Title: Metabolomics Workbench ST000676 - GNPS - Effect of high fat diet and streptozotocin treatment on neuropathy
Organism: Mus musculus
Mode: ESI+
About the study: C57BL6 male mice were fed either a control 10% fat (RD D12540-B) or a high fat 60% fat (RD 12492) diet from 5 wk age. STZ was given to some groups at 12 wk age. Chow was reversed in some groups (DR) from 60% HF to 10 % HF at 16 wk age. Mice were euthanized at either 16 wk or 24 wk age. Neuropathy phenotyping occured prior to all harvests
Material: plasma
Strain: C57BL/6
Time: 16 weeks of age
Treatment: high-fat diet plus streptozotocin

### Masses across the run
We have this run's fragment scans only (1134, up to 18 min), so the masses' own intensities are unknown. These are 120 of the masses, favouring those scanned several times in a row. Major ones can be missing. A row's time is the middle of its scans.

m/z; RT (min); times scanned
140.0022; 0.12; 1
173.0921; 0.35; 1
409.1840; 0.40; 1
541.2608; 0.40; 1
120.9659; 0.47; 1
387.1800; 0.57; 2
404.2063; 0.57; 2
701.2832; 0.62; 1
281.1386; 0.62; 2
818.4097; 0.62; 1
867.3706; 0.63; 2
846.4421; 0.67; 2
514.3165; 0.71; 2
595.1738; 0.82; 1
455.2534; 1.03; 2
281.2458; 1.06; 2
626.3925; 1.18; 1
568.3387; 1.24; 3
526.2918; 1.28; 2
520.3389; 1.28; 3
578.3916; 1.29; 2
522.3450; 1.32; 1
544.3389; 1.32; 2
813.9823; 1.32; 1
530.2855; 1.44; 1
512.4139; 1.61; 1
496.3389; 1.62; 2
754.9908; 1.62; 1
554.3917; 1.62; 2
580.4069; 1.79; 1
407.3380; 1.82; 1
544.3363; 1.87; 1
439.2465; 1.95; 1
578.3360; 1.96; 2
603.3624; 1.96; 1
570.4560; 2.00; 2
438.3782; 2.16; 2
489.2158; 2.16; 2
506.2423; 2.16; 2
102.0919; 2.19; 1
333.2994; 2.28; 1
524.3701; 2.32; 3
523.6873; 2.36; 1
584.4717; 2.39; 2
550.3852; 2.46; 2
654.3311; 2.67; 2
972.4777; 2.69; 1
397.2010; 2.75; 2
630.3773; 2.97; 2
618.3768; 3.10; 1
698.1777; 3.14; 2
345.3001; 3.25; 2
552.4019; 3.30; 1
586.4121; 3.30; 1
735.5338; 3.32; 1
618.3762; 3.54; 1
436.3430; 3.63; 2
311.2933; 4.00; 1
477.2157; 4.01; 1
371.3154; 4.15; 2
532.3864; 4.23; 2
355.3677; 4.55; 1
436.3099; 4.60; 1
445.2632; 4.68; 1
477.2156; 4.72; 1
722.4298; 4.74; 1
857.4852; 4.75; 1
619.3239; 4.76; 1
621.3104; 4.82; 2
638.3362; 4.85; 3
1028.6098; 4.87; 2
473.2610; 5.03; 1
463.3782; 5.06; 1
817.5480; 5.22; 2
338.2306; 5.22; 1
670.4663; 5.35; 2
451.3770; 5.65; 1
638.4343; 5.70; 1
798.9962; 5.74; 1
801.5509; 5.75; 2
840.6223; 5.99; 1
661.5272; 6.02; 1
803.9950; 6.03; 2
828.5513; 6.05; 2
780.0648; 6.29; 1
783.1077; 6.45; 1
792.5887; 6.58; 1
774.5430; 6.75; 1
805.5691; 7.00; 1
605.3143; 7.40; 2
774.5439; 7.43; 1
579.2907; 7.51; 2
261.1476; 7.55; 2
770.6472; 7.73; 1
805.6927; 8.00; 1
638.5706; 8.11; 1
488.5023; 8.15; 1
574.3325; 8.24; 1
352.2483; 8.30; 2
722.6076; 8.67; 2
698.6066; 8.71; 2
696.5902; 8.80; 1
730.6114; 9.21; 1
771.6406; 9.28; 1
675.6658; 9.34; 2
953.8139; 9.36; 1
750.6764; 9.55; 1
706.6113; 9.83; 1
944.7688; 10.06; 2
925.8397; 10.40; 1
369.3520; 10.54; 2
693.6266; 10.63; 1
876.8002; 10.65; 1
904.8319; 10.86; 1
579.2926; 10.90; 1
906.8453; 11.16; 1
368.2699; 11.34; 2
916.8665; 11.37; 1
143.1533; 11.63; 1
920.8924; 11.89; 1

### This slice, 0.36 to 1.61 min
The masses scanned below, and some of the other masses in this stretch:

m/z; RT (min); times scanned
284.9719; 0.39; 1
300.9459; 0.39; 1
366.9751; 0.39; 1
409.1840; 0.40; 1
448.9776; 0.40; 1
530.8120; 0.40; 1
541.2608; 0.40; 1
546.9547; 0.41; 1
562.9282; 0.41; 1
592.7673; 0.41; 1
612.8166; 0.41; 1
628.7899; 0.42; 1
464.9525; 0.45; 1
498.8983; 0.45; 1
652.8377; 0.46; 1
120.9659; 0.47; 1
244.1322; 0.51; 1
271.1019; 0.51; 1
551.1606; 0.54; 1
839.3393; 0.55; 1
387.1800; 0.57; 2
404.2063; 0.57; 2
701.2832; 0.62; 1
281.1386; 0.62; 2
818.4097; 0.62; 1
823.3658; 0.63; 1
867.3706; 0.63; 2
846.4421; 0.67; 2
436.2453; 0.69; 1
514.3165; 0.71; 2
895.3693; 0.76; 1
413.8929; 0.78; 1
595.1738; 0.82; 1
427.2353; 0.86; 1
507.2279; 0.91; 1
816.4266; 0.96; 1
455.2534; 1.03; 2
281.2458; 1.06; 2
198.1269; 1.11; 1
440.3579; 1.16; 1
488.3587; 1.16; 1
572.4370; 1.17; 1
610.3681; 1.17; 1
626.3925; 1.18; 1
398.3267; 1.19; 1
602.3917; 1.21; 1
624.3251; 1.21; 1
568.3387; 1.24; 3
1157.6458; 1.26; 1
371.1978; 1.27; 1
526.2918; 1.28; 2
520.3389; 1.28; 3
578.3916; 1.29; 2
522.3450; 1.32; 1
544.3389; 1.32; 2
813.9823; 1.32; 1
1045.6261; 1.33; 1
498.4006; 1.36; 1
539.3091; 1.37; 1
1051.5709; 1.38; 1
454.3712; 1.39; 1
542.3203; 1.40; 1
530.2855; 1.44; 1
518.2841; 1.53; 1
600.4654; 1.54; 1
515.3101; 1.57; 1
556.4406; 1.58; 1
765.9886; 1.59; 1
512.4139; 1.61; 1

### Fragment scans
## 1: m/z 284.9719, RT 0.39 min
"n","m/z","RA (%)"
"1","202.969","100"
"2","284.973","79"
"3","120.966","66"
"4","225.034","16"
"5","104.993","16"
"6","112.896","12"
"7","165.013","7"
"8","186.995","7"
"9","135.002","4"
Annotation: Likely inorganic or metal-containing ion.

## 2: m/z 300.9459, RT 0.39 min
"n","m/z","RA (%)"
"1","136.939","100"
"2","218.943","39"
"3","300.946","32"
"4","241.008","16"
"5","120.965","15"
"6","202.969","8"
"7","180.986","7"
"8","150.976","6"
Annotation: Likely inorganic or metal-containing ion.

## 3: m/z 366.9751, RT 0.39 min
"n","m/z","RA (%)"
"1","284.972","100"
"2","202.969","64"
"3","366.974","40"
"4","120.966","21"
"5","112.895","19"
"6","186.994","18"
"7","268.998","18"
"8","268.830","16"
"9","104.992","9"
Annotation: Likely inorganic or metal-containing ion.

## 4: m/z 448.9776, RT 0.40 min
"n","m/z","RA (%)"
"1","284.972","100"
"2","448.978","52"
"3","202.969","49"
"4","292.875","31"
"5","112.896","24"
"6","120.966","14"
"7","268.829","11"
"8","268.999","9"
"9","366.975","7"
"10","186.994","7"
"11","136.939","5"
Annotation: Likely inorganic or metal-containing ion.

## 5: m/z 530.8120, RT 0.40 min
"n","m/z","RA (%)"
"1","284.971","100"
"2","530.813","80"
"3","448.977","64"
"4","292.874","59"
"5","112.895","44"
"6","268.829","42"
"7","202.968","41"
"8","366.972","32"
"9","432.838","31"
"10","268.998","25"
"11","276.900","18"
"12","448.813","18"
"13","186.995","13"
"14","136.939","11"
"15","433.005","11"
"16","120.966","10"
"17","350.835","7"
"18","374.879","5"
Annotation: Likely inorganic or metal-containing ion.

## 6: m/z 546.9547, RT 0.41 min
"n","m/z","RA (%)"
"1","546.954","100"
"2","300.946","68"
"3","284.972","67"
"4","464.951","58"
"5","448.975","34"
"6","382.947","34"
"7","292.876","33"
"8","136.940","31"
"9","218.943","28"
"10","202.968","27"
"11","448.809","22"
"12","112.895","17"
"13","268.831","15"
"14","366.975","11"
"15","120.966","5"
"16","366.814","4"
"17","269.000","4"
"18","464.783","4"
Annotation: Likely inorganic or metal-containing ion.

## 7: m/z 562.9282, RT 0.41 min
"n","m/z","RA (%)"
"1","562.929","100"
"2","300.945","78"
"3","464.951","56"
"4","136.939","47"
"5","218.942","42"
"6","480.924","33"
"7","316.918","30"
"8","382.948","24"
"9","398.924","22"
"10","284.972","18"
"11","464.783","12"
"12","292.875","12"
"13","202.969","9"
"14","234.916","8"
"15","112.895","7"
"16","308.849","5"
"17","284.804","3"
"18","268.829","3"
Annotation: Likely inorganic or metal-containing ion.

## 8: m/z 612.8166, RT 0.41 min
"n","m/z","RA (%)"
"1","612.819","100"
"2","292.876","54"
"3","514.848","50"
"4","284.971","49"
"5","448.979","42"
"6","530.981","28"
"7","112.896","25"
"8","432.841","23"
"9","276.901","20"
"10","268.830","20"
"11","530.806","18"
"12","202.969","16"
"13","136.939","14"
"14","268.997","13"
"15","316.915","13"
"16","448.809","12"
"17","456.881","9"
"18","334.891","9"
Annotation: Likely inorganic or metal-containing ion.

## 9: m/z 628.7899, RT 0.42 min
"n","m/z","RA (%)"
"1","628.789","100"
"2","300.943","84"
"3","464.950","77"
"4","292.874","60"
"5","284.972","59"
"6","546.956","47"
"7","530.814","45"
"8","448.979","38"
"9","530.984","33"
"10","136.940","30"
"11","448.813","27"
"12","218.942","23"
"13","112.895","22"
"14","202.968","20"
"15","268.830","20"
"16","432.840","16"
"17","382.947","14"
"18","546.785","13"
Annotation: Likely inorganic or metal-containing ion.

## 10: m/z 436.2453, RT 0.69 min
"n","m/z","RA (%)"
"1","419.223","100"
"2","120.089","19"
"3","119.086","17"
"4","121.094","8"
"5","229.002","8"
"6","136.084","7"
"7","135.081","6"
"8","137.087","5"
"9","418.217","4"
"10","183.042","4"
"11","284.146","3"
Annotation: Fragments with one fitting formula: 135.081 C9H11O+, 119.086 C9H11+.

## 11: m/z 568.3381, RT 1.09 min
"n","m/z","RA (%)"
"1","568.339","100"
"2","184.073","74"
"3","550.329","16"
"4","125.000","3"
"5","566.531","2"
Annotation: Lipid: LPC 22:6 (C30H50NO7P, [M+H]+). The chain is known only by its carbons and double bonds.
Fragment ions: 125.000 C2H6O4P+ | 184.073 C5H15NO4P+ | 550.329 C30H49NO6P+ loss of H2O | 568.339 precursor

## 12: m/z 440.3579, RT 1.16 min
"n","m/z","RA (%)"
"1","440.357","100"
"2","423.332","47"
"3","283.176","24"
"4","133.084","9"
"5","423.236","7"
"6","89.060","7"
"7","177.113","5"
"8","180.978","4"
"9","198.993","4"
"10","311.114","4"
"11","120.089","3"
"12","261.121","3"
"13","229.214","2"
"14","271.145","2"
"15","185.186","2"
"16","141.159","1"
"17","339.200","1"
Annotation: Tentative composition C22H50NO7+. The call may need more than this one scan.
Ranked candidates for C22H46O7 [M+NH4]+: CCCCCCCCCCOCCOCCOCCOCCOCCOCCO, p=0.22 | other, p=0.78
Fragment ions: 89.060 C4H9O2+ | 283.176 C12H27O7+ loss of C10H23N | 423.332 C22H47O7+ loss of NH3 | 440.357 precursor

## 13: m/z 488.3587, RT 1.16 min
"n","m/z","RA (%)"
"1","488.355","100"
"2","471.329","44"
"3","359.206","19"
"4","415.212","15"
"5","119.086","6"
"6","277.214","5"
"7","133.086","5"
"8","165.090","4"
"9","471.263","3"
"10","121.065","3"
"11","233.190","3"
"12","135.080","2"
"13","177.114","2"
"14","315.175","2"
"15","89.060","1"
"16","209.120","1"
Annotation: [M+NH4]+ of C26H46O7, probably CC(C)(C)CC(C)(C)c1ccc(OCCOCCOCCOCCOCCOCCO)cc1. Class: Benzene and substituted derivatives.
Ranked candidates for C26H46O7 [M+NH4]+: CC(C)(C)CC(C)(C)c1ccc(OCCOCCOCCOCCOCCOCCO)cc1, p=0.75 | other, p=0.25
Fragment ions: 119.086 C9H11+ | 121.065 C8H9O+ | 135.080 C9H11O+ | 233.190 C16H25O+ from *CCOc1ccc(C(C)(C)CC(C)(C)C)cc1 | 359.206 C18H31O7+ from *c1ccc(OCCOCCOCCOCCOCCOCCO)cc1 | 471.329 C26H47O7+ loss of NH3 | 488.355 precursor

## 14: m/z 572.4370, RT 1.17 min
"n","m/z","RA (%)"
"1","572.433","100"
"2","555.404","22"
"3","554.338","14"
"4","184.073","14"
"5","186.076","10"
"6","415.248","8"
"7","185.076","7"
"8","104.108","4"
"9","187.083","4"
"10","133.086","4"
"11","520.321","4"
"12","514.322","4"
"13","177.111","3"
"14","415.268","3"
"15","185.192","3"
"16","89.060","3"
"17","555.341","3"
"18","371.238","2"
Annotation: Fragments with one fitting formula: 133.086 C6H13O3+, 104.108 C5H14NO+, 89.060 C4H9O2+.

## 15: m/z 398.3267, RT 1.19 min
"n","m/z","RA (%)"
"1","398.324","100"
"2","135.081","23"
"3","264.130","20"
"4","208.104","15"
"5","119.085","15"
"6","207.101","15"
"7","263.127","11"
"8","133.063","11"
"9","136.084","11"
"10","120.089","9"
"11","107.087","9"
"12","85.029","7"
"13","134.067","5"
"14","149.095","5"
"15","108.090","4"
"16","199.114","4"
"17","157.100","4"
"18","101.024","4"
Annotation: Tentative composition C23H44NO4+.

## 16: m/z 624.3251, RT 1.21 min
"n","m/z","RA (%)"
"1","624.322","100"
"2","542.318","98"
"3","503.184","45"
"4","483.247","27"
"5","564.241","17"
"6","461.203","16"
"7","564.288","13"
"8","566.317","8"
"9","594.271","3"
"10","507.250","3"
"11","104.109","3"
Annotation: Tentatively the lipid PC 22:4;O (C30H52NO9P, [M+Na]+).
Fragment ions: 542.318 C26H50NNaO7P+ loss of C4H2O2 | 624.322 precursor

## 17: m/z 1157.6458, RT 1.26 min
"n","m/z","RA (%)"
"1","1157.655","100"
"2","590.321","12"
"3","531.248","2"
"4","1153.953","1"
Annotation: Appears at about the same time as scan 11, and the two masses fit one molecule, C30H50NO7P, as [M+H]+ there and [2M+Na]+ here. So this ion is probably C60H100N2NaO14P2+.

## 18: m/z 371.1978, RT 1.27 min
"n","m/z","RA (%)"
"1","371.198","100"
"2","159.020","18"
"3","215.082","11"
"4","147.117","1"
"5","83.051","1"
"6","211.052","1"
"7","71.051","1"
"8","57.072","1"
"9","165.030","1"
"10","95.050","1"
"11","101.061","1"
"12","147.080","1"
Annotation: Likely metal adduct ion.

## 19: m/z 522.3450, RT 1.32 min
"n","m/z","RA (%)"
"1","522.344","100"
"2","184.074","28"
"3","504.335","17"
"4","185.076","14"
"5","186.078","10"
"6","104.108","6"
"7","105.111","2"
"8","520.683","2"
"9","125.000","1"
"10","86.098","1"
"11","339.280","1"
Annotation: Tentative composition C26H51NO7P+. The selected precursor is its M+2 isotope peak.

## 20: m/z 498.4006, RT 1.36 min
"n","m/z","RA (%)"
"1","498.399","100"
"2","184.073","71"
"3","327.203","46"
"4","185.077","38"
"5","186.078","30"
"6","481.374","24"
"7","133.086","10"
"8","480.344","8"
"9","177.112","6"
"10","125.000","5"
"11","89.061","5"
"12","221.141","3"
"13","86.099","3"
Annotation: Precursor loses NH3 to 481.374. Fragments with one fitting formula: 133.086 C6H13O3+.

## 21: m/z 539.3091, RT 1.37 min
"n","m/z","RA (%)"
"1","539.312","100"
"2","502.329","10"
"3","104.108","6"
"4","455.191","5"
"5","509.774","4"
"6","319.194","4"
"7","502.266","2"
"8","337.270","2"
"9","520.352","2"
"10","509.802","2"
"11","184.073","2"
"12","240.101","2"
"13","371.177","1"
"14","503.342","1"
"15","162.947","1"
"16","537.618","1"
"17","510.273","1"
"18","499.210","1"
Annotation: Fragments with one fitting formula: 104.108 C5H14NO+.

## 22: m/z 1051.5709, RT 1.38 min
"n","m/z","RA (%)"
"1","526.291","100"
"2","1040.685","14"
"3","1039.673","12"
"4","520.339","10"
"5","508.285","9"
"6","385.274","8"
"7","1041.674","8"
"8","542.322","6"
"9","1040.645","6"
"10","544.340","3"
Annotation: Tentative composition C54H89N2O14P2+. This ion alone may not settle the call.

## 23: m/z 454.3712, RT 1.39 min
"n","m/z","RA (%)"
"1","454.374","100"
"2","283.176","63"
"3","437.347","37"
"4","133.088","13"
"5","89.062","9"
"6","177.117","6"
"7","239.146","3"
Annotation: Tentatively CCCCCCCCCCCOCCOCCOCCOCCOCCOCCO or a related isomer (C23H48O7, [M+NH4]+). Class: Organooxygen compounds.
Ranked candidates for C23H48O7 [M+NH4]+: CCCCCCCCCCCOCCOCCOCCOCCOCCOCCO, p=0.39 | CCCCCCCCCC(C)OCCOCCOCCOCCOCCOCCO (in silico), p=0.03 | other, p=0.58
Fragment ions: 283.176 C12H27O7+ loss of C11H25N | 437.347 C23H49O7+ loss of NH3 | 454.374 precursor

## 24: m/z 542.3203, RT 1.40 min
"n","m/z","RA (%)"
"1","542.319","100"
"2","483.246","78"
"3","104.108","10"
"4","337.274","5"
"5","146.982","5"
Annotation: Composition C26H50NNaO7P+; not identified further. Class: Glycerophospholipids.
Fragment ions: 104.108 C5H14NO+ | 146.982 C2H5NaO4P+ | 337.274 C21H37O3+ | 483.246 C23H41NaO7P+ loss of C3H9N | 542.319 precursor

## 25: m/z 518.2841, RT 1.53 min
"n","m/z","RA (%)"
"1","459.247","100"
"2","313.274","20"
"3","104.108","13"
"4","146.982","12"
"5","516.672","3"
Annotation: Fragments with one fitting formula: 104.108 C5H14NO+. Formula candidates: C23H46NNaO8P+ 0.34.

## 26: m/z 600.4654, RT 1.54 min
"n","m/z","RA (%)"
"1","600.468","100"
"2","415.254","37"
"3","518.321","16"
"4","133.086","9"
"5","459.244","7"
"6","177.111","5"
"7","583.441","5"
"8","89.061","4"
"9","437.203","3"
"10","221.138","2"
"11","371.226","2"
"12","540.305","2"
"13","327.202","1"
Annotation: Tentatively Polidocanol, CCCCCCCCCCCCOCCOCCOCCOCCOCCOCCOCCOCCOCCO or a related isomer (C30H62O10, [M+NH4]+). Class: Organooxygen compounds.
Fragment ions: 89.061 C4H9O2+ | 133.086 C6H13O3+ | 177.111 C8H17O4+ | 221.138 C10H21O5+ | 371.226 C16H35O9+ | 415.254 C18H39O10+ loss of C12H27N | 583.441 C30H63O10+ loss of NH3 | 600.468 precursor

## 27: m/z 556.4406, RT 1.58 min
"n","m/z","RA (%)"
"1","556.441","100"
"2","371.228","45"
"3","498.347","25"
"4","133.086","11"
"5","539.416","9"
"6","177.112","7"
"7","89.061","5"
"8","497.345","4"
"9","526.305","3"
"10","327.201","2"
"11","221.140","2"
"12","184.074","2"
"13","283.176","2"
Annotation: Tentatively Octaethylene glycol monododecyl ether, CCCCCCCCCCCCOCCOCCOCCOCCOCCOCCOCCOCCO or a related isomer (C28H58O9, [M+NH4]+). Class: Organooxygen compounds.
Fragment ions: 133.086 C6H13O3+ | 177.112 C8H17O4+ | 221.140 C10H21O5+ | 327.201 C14H31O8+ | 371.228 C16H35O9+ loss of C12H27N | 539.416 C28H59O9+ loss of NH3 | 556.441 precursor

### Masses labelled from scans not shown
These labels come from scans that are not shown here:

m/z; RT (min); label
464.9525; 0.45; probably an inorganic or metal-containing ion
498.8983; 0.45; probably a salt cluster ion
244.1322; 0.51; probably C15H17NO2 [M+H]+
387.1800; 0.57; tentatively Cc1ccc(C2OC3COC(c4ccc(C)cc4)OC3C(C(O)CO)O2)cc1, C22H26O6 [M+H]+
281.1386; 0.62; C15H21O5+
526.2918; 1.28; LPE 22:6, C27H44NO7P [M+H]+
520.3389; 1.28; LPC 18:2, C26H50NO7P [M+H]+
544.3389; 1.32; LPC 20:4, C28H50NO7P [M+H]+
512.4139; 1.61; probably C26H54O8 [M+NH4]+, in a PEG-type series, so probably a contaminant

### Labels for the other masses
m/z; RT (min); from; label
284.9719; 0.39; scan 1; probably an inorganic or metal-containing ion
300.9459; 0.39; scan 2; probably an inorganic or metal-containing ion
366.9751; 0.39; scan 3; probably an inorganic or metal-containing ion
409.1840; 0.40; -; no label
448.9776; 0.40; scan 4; probably an inorganic or metal-containing ion
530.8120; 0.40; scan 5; probably an inorganic or metal-containing ion
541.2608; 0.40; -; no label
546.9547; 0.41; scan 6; probably an inorganic or metal-containing ion
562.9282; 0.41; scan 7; probably an inorganic or metal-containing ion
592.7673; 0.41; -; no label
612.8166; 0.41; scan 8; probably an inorganic or metal-containing ion
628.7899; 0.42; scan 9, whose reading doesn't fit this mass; no label
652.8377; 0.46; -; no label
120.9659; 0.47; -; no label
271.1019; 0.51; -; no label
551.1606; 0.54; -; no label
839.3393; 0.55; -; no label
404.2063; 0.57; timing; probably [M+NH4]+ of the molecule that gives 387.1800 (C22H26O6)
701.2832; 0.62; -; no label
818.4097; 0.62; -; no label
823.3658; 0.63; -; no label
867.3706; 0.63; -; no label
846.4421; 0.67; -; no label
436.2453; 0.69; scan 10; no label
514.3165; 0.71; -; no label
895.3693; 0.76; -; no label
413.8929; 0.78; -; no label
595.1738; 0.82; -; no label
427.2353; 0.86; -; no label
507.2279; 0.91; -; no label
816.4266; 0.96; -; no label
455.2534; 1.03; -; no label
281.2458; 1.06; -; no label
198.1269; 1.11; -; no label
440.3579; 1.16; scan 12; tentatively C22H50NO7+
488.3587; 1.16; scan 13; likely CC(C)(C)CC(C)(C)c1ccc(OCCOCCOCCOCCOCCOCCO)cc1, C26H46O7 [M+NH4]+, usually a lab contaminant
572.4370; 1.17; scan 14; no label
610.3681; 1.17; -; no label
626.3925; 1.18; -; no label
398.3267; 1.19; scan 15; tentatively C23H44NO4+
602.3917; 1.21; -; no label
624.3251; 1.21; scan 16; tentatively PC 22:4;O, C30H52NO9P [M+Na]+
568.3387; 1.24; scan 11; LPC 22:6, C30H50NO7P [M+H]+
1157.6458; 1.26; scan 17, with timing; probably [2M+Na]+ of the molecule that gives 568.3387 (LPC 22:6)
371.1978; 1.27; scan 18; probably a metal adduct ion
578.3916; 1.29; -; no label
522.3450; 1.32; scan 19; perhaps an isotope peak of C26H51NO7P+
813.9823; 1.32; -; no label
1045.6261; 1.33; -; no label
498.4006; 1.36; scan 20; no label
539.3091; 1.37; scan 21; no label
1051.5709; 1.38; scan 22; tentatively C54H89N2O14P2+
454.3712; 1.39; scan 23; tentatively CCCCCCCCCCCOCCOCCOCCOCCOCCOCCO or an isomer, C23H48O7 [M+NH4]+, usually a lab contaminant
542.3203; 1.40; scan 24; C26H50NNaO7P+
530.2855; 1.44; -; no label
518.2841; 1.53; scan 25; no label
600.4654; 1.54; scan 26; tentatively Polidocanol or an isomer, C30H62O10 [M+NH4]+, usually a lab contaminant
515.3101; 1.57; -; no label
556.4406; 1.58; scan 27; tentatively Octaethylene glycol monododecyl ether or an isomer, C28H58O9 [M+NH4]+, usually a lab contaminant
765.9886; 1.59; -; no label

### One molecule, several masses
- At 0.57 min, 2 masses probably come from one molecule, tentatively Cc1ccc(C2OC3COC(c4ccc(C)cc4)OC3C(C(O)CO)O2)cc1 (C22H26O6): 387.1800 [M+H]+ and 404.2063 [M+NH4]+.
- At 1.24 min, 2 masses probably come from one molecule, LPC 22:6 (C30H50NO7P): 568.3387 [M+H]+ and 1157.6458 [2M+Na]+.